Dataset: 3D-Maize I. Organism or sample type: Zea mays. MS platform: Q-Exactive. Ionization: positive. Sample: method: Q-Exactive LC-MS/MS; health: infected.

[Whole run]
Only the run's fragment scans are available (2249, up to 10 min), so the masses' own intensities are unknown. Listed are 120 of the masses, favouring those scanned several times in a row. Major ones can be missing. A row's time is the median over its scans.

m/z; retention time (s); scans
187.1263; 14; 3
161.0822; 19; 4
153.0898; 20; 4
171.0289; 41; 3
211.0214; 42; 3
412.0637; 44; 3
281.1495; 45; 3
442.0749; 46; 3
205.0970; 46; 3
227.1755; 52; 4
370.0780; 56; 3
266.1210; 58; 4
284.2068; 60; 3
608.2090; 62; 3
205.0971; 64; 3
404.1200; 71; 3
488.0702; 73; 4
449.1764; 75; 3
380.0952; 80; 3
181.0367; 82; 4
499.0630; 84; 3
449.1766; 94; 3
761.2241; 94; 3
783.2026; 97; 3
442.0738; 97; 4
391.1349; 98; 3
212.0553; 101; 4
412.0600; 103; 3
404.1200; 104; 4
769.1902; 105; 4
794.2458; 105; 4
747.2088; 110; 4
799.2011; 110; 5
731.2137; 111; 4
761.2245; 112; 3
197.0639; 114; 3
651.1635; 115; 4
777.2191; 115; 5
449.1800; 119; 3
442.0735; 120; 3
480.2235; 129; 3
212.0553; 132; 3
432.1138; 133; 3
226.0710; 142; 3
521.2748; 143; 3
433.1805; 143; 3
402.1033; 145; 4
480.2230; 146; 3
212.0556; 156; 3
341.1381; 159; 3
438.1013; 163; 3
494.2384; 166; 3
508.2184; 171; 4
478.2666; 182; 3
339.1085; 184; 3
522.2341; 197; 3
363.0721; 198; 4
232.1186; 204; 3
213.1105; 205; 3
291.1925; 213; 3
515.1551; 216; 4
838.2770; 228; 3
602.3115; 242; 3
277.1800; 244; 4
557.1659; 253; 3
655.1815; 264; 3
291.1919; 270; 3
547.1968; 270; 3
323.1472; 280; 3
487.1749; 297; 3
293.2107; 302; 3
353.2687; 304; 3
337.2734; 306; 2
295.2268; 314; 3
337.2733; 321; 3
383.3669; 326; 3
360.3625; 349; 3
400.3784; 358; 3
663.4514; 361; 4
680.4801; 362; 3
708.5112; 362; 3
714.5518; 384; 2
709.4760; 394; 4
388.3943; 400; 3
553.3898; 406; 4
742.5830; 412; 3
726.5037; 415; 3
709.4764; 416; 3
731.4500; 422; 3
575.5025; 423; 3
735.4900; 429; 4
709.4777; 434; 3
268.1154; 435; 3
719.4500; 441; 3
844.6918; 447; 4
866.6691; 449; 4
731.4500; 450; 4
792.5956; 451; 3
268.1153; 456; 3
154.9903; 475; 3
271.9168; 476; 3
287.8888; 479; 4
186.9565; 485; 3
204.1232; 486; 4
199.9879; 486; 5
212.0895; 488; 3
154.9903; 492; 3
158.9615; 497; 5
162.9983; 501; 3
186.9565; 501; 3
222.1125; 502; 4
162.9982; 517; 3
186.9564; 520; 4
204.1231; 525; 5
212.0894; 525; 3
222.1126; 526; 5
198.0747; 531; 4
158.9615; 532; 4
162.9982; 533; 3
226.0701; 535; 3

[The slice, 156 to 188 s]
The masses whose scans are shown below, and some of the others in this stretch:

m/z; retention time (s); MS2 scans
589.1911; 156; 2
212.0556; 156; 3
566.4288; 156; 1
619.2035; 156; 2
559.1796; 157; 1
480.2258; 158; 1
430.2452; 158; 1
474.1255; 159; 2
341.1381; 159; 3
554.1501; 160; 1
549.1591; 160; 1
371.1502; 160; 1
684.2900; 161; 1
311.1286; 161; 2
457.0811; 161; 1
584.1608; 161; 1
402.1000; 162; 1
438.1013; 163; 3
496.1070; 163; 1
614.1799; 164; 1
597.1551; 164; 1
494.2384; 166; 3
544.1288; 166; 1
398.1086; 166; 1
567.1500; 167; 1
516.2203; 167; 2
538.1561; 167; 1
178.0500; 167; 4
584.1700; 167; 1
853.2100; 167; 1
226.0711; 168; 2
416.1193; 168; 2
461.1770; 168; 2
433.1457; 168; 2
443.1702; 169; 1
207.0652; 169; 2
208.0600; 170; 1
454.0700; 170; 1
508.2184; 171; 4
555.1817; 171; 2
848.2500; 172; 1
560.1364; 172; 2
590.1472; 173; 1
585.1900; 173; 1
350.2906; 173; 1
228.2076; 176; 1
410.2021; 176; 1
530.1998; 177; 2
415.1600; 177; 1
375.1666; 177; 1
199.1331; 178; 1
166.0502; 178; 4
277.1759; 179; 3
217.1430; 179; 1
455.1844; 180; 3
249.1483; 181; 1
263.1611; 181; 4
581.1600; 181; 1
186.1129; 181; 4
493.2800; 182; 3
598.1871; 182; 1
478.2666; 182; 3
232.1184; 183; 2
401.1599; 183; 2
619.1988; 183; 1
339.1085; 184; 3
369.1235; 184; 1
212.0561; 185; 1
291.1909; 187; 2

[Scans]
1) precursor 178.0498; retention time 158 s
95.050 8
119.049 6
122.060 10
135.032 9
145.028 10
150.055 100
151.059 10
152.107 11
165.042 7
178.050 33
The ion is C9H8NO3+.
Annotated peaks: 178.050 C9H8NO3+ precursor; 150.055 C8H8NO2+ (loss of CO); 122.060 C7H8NO+ (loss of C2O2); 119.049 C8H7O+ (loss of CHNO2); 95.050 C6H7O+ (loss of C3HNO2)

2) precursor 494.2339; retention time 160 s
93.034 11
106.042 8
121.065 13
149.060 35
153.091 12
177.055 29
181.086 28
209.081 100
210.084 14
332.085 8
Fragments with one fitting formula: 121.065 C8H9O+, 93.034 C6H5O+.

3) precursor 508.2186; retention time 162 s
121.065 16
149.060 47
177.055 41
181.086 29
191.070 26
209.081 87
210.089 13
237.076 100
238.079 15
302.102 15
C25H34NO10+; most likely C25H30O10 as [M+NH4]+. No structure assigned.
Annotated peaks: 302.102 C16H16NO5+; 237.076 C12H13O5+; 210.089 C11H14O4+•; 209.081 C11H13O4+; 191.070 C11H11O3+; 181.086 C10H13O3+; 177.055 C10H9O3+; 149.060 C9H9O2+; 121.065 C8H9O+

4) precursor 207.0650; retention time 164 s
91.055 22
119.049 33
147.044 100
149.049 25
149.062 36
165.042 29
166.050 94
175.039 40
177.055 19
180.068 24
Likely Sinapic acid, COc1cc(C=CC(=O)O)cc(OC)c1O or a close isomer (C11H12O5, [M+H-H2O]+). Some main peaks are unassigned, so the spectrum may be mixed.

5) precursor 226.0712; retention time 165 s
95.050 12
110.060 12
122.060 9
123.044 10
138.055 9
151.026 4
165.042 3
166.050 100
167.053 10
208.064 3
Tentatively HDMBOA, COc1ccc2c(c1)OC(O)C(=O)N2OC (C10H11NO5, [M+H]+).
Chance of each structure for C10H11NO5 [M+H]+: HDMBOA, COc1ccc2c(c1)OC(O)C(=O)N2OC (66%); 4-hydroxy-2,7-dimethoxy-1,4-benzoxazin-3-one, COc1ccc2c(c1)OC(OC)C(=O)N2O (4%); COC(=O)C(=O)Nc1cc(OC)ccc1O (in silico) (3%); none of these (27%)
Annotated peaks: 166.050 C8H8NO3+ (loss of C2H4O2); 138.055 C7H8NO2+ (loss of C3H4O3); 123.044 C7H7O2+ (loss of C3H5NO3); 122.060 C7H8NO+ (loss of C3H4O4); 110.060 C6H8NO+ (loss of C4H4O4); 95.050 C6H7O+ (loss of C4H5NO4)

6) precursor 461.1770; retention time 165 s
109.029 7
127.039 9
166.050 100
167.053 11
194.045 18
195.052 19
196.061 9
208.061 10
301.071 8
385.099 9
C19H29N2O11+; most likely C19H25NO11 as [M+NH4]+. No structure assigned.
Annotated peaks: 301.071 C16H13O6+; 208.061 C10H10NO4+; 196.061 C9H10NO4+; 195.052 C9H9NO4+•; 194.045 C9H8NO4+; 166.050 C8H8NO3+; 127.039 C6H7O3+; 109.029 C6H5O2+

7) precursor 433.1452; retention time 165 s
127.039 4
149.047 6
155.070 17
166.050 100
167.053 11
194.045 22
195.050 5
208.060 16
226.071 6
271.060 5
Best ion formula, uncertain: C17H25N2O11+.
Annotated peaks: 271.060 C15H11O5+; 226.071 C10H12NO5+; 208.060 C10H10NO4+; 194.045 C9H8NO4+; 166.050 C8H8NO3+; 155.070 C8H11O3+; 127.039 C6H7O3+

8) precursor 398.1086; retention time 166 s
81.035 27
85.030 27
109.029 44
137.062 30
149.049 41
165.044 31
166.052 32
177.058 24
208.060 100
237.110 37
Best ion formula, uncertain: C17H20NO10+. This ion alone may not settle the call.

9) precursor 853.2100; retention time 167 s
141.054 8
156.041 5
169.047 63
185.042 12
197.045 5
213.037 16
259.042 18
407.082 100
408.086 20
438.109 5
C34H42N2NaO22+; most likely C17H21NO11 as [2M+Na]+. No structure assigned. This ion alone may not settle the call.
Annotated peaks: 213.037 C7H10NaO6+; 197.045 C9H9O5+; 169.047 C6H10NaO4+; 141.054 C7H9O3+

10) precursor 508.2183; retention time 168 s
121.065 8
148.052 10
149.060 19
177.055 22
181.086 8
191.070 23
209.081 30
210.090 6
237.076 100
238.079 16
C25H34NO10+; most likely C25H30O10 as [M+NH4]+. No structure assigned.
Annotated peaks: 237.076 C12H13O5+; 209.081 C11H13O4+; 191.070 C11H11O3+; 181.086 C10H13O3+; 177.055 C10H9O3+; 149.060 C9H9O2+; 148.052 C9H8O2+•; 121.065 C8H9O+

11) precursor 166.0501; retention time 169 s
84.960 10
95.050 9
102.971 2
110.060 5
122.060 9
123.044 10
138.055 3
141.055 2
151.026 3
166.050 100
The ion is C8H8NO3+. Likely class: Benzoxazoles. May be an in-source fragment.
Annotated peaks: 166.050 C8H8NO3+ precursor; 151.026 C7H5NO3+•; 138.055 C7H8NO2+ (loss of CO); 123.044 C7H7O2+ (loss of HNCO); 122.060 C7H8NO+ (loss of CO2); 110.060 C6H8NO+ (loss of C2O2); 95.050 C6H7O+ (loss of C2HNO2)

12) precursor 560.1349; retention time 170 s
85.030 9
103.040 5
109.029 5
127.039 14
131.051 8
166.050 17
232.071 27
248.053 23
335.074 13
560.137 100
Best ion formula, uncertain: C24H27NNaO13+. A better scan would help confirm this.
Annotated peaks: 560.137 C24H27NNaO13+ precursor; 335.074 C14H16NaO8+; 248.053 C10H11NNaO5+; 232.071 C11H13NaO4+•; 166.050 C8H8NO3+; 127.039 C6H7O3+; 109.029 C6H5O2+; 103.040 C4H7O3+

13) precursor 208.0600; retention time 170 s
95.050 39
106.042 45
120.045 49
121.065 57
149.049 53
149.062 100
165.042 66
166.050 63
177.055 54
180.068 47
Best ion formula, uncertain: C10H10NO4+. This ion alone may not settle the call.

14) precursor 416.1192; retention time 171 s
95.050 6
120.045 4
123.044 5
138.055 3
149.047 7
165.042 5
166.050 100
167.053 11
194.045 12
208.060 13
C17H22NO11+; most likely C17H21NO11 as [M+H]+. No structure assigned.
Annotated peaks: 208.060 C10H10NO4+; 194.045 C9H8NO4+; 166.050 C8H8NO3+; 123.044 C7H7O2+; 120.045 C7H6NO+; 95.050 C6H7O+

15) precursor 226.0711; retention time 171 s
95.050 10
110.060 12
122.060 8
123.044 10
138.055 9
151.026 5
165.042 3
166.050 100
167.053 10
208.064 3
The ion is C10H12NO5+.
Annotated peaks: 166.050 C8H8NO3+ (loss of C2H4O2); 138.055 C7H8NO2+ (loss of C3H4O3); 123.044 C7H7O2+ (loss of C3H5NO3); 122.060 C7H8NO+ (loss of C3H4O4); 110.060 C6H8NO+ (loss of C4H4O4); 95.050 C6H7O+ (loss of C4H5NO4)

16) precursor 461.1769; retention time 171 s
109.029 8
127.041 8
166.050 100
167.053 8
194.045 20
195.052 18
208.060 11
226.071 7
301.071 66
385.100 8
C19H29N2O11+; most likely C19H25NO11 as [M+NH4]+. No structure assigned.
Annotated peaks: 301.071 C16H13O6+; 208.060 C10H10NO4+; 195.052 C9H9NO4+•; 194.045 C9H8NO4+; 166.050 C8H8NO3+; 109.029 C6H5O2+

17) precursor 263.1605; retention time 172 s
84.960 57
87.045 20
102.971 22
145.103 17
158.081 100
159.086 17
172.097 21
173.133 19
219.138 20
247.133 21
Best ion formula, uncertain: C11H23N2O5+. A better scan would help confirm this. Some main peaks are unassigned, so the spectrum may be mixed.

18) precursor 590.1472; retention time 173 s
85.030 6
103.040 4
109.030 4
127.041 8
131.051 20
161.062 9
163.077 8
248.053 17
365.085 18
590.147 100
C25H29NNaO14+; most likely C25H29NO14 as [M+Na]+. No structure assigned.
Annotated peaks: 590.147 C25H29NNaO14+ precursor; 365.085 C15H18NaO9+; 248.053 C10H11NNaO5+; 127.041 C7H6NNa+•; 109.030 C6H5O2+; 103.040 C4H7O3+

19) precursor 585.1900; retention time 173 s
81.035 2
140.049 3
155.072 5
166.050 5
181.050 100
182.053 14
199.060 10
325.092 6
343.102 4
Comes out with scan 18, and the two masses fit one molecule, C25H29NO14, as [M+Na]+ there and [M+NH4]+ here. So this ion is probably C25H33N2O14+.
Annotated peaks: 343.102 C15H19O9+; 325.092 C15H17O8+; 199.060 C9H11O5+; 181.050 C9H9O4+; 166.050 C8H8NO3+

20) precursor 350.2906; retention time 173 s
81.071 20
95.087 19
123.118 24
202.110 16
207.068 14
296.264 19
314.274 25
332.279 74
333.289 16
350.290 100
No annotation.

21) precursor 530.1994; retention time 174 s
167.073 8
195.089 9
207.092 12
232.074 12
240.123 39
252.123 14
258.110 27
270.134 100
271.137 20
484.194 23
Best ion formula, uncertain: C25H33NNaO10+. This ion alone may not settle the call.
Annotated peaks: 484.194 C24H31NNaO8+ (loss of CH2O2); 270.134 C13H20NO5+; 258.110 C13H17NNaO3+; 252.123 C13H18NO4+; 240.123 C12H18NO4+; 232.074 C14H11NNaO+

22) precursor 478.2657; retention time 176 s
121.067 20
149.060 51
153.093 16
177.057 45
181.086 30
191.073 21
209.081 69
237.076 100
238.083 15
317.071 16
Best ion formula, uncertain: C22H40NO10+. A better scan would help confirm this.
Annotated peaks: 237.076 C12H13O5+; 209.081 C11H13O4+; 191.073 C14H9N+•; 181.086 C10H13O3+; 177.057 C13H7N+•; 149.060 C9H9O2+

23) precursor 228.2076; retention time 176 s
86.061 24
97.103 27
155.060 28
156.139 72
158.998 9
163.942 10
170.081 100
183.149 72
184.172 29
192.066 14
Best ion formula, uncertain: C12H26N3O+. A better scan would help confirm this.

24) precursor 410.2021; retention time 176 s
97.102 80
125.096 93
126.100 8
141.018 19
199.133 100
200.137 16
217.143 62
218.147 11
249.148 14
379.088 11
C17H32NO10+; most likely C17H28O10 as [M+NH4]+. No structure assigned.
Annotated peaks: 217.143 C11H21O4+ (loss of C6H11NO6); 199.133 C11H19O3+; 141.018 C6H5O4+; 125.096 C8H13O+; 97.102 C7H13+

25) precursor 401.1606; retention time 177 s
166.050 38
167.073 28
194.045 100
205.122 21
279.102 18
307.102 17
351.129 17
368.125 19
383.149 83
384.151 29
Reads as calcium adduct ion (CaC17H28N3O4Na+).

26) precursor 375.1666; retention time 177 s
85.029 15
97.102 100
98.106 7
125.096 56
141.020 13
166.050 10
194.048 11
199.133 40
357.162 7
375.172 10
Fragments with one fitting formula: 97.102 C7H13+, 85.029 C4H5O2+.

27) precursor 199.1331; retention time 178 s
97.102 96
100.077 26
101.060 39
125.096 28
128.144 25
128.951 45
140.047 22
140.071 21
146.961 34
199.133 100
Best ion formula, uncertain: C11H19O3+.

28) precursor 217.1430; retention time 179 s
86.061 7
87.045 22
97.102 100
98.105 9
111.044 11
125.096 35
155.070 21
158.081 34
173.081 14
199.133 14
C11H21O4+; most likely C11H20O4 as [M+H]+. No structure assigned.
Annotated peaks: 199.133 C11H19O3+ (loss of H2O); 173.081 C8H13O4+ (loss of C3H8); 155.070 C8H11O3+; 125.096 C8H13O+ (loss of C3H8O3); 111.044 C6H7O2+; 97.102 C7H13+ (loss of C4H8O4); 87.045 C4H7O2+ (loss of C7H14O2)

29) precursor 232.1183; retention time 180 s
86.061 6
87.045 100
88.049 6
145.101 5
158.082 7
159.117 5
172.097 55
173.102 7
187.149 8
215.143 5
C10H18NO5+; most likely C10H17NO5 as [M+H]+. No structure assigned. Likely class: Carboxylic acids and derivatives. A better scan would help confirm this.
Chance of each structure for C10H17NO5 [M+H]+: 2-[acetyl(2-acetyloxyethyl)amino]ethyl acetate, CC(=O)OCCN(CCOC(C)=O)C(C)=O (14%); none of these (86%)
Annotated peaks: 172.097 C8H14NO3+ (loss of C2H4O2); 158.082 C7H12NO3+ (loss of C3H6O2); 87.045 C4H7O2+ (loss of C6H11NO3); 86.061 C4H8NO+ (loss of C6H10O4)

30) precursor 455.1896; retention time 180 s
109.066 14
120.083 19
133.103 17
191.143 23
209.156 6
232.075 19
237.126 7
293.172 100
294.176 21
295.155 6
Not annotated.

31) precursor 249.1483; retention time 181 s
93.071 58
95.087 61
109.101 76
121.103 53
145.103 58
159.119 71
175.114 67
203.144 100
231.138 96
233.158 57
Mass differences fit H2O to 231.138, CH2O2 to 203.144. Fragments with one fitting formula: 109.101 C8H13+.

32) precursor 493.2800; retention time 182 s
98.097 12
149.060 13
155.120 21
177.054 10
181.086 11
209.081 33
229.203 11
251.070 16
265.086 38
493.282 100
Tentatively O=C1C2c3cc(ccc3OC2c2ccc(O)cc2)C2CC(O)=NCCCN1CCCCNCCCN2 or a related isomer (C28H36N4O4, [M+H]+). A better scan would help confirm this.
Chance of each structure for C28H36N4O4 [M+H]+: O=C1C2c3cc(ccc3OC2c2ccc(O)cc2)C2CC(O)=NCCCN1CCCCNCCCN2 (28%); O=C1CC2NCCCNCCCCN(CCCN1)C(=O)C=Cc1ccc(O)c(c1)Oc1ccc2cc1 (8%); O=C1CC2NCCCNCCCCN(CCCN1)C(=O)C1c3c(cccc32)OC1c1ccc(O)cc1 (4%); none of these (60%)
Annotated peaks: 493.282 C28H37N4O4+ precursor; 251.070 C14H9N3O2+•; 229.203 C11H25N4O+; 209.081 C11H13O4+; 181.086 C10H13O3+; 177.054 C10H9O3+; 149.060 C9H9O2+; 98.097 C6H12N+

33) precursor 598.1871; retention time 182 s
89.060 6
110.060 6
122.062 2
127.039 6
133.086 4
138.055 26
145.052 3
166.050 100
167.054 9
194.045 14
Fragments with one fitting formula: 127.039 C6H7O3+, 110.060 C6H8NO+, 89.060 C4H9O2+.

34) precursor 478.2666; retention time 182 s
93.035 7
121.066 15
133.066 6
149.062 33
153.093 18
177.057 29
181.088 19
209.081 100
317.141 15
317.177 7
Best ion formula, uncertain: C22H40NO10+. A better scan would help confirm this.
Annotated peaks: 317.177 C19H25O4+; 209.081 C11H13O4+; 177.057 C13H7N+•; 133.066 C9H9O+; 93.035 C6H5O+

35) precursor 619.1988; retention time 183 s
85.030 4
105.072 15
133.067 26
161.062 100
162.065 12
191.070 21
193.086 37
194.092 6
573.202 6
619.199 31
The ion is C28H36NaO14+. This ion alone may not settle the call. Some main peaks are unassigned, so the spectrum may be mixed.

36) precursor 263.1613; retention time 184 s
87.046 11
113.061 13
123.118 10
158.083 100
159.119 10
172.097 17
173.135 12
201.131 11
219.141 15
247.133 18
Best ion formula, uncertain: C11H23N2O5+. A better scan would help confirm this.

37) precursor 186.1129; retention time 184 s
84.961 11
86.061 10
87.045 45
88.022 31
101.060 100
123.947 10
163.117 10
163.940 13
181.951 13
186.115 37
Best ion formula, uncertain: C9H16NO3+.
Annotated peaks: 101.060 C5H9O2+ (loss of C4H7NO); 87.045 C4H7O2+ (loss of C5H9NO); 86.061 C4H8NO+ (loss of C5H8O2)

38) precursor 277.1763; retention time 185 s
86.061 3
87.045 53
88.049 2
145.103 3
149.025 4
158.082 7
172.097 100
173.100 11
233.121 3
Best ion formula, uncertain: C12H25N2O5+.
Annotated peaks: 172.097 C8H14NO3+ (loss of C4H11NO2); 158.082 C7H12NO3+ (loss of C5H13NO2); 87.045 C4H7O2+ (loss of C8H18N2O3)

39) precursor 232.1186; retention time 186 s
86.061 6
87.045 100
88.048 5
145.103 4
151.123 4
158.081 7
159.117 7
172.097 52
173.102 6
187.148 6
C10H18NO5+; most likely C10H17NO5 as [M+H]+. No structure assigned. A better scan would help confirm this.
Chance of each structure for C10H17NO5 [M+H]+: 2-[acetyl(2-acetyloxyethyl)amino]ethyl acetate, CC(=O)OCCN(CCOC(C)=O)C(C)=O (13%); none of these (87%)
Annotated peaks: 172.097 C8H14NO3+ (loss of C2H4O2); 158.081 C7H12NO3+ (loss of C3H6O2); 87.045 C4H7O2+ (loss of C6H11NO3); 86.061 C4H8NO+ (loss of C6H10O4)

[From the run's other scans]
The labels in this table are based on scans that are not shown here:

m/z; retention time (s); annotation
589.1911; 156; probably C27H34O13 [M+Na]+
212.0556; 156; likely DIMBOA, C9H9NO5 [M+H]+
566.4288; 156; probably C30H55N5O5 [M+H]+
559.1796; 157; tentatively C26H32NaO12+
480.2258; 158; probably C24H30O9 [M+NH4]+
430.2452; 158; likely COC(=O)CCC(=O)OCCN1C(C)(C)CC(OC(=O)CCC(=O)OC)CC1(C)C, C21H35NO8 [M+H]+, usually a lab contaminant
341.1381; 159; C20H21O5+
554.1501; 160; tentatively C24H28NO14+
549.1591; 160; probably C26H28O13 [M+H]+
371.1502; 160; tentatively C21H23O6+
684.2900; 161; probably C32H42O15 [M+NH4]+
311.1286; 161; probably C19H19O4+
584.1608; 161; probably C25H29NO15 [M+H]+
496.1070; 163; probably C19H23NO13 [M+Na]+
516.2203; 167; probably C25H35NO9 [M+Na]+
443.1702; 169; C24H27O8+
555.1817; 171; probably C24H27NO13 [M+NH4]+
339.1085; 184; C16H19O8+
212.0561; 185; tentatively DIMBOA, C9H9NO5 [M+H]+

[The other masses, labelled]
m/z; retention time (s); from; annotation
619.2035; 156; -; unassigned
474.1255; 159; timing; probably [M+H]+ of the molecule that gives 496.1070 (C19H23NO13)
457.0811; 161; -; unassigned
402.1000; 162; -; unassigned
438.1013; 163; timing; probably [M+Na]+ of the molecule that gives 416.1193 (C17H21NO11)
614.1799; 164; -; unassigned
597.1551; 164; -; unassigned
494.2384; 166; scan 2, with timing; probably [M+H]+ of the molecule that gives 516.2203 (C25H35NO9)
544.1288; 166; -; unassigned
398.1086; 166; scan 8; tentatively C17H20NO10+
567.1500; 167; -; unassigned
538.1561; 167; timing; probably [M+H]+ of the molecule that gives 555.1817 (C24H27NO13)
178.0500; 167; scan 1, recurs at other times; C9H8NO3+ (perhaps background, or a peak's tail)
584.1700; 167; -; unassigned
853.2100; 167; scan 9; probably C17H21NO11 [2M+Na]+
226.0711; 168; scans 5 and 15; tentatively HDMBOA, C10H11NO5 [M+H]+
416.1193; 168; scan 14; probably C17H21NO11 [M+H]+
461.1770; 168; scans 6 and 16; probably C19H25NO11 [M+NH4]+
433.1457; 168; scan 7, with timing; probably [M+NH4]+ of the molecule that gives 416.1193 (C17H21NO11)
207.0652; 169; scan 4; likely Sinapic acid or an isomer, C11H12O5 [M+H-H2O]+ (the spectrum may be mixed)
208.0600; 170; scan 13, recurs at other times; tentatively C10H10NO4+ (perhaps background, or a peak's tail)
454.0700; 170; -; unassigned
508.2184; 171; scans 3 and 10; probably C25H30O10 [M+NH4]+
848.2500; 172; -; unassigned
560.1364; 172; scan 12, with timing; probably [M+Na]+ of the molecule that gives 555.1817 (C24H27NO13)
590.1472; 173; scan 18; probably C25H29NO14 [M+Na]+
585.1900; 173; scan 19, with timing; probably [M+NH4]+ of the molecule that gives 590.1472 (C25H29NO14)
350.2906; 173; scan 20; unassigned
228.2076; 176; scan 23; tentatively C12H26N3O+
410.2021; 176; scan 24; probably C17H28O10 [M+NH4]+
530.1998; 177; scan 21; tentatively C25H33NNaO10+
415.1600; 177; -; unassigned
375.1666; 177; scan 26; unassigned
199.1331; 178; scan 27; tentatively C11H19O3+
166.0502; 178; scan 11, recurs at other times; C8H8NO3+ (perhaps background, or a peak's tail)
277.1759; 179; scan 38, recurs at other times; tentatively C12H25N2O5+ (perhaps background, or a peak's tail)
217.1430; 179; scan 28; probably C11H20O4 [M+H]+
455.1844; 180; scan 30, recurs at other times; unassigned (perhaps background, or a peak's tail)
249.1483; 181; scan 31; unassigned
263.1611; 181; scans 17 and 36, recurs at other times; tentatively C11H23N2O5+ (the spectrum may be mixed) (perhaps background, or a peak's tail)
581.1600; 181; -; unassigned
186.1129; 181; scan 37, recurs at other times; tentatively C9H16NO3+ (perhaps background, or a peak's tail)
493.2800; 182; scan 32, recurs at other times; tentatively O=C1C2c3cc(ccc3OC2c2ccc(O)cc2)C2CC(O)=NCCCN1CCCCNCCCN2 or an isomer, C28H36N4O4 [M+H]+ (perhaps background, or a peak's tail)
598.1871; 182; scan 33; unassigned
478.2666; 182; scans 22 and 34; tentatively C22H40NO10+
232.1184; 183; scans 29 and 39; probably C10H17NO5 [M+H]+
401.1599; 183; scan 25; probably a calcium adduct ion
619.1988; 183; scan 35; probably C28H36NaO14+ (the spectrum may be mixed)
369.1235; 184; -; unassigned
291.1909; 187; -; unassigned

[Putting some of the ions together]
- At 163 s, 2 masses probably come from one molecule, C19H23NO13: 496.1070 [M+Na]+ and 474.1255 [M+H]+.
- At 167 s, 2 masses probably come from one molecule, C25H35NO9: 516.2203 [M+Na]+ and 494.2384 [M+H]+.
- At 168 s, 3 masses probably come from one molecule, C17H21NO11: 416.1193 [M+H]+, 438.1013 [M+Na]+ and 433.1457 [M+NH4]+.
- At 171 s, 3 masses probably come from one molecule, C24H27NO13: 555.1817 [M+NH4]+, 538.1561 [M+H]+ and 560.1364 [M+Na]+.
- At 173 s, 2 masses probably come from one molecule, C25H29NO14: 590.1472 [M+Na]+ and 585.1900 [M+NH4]+.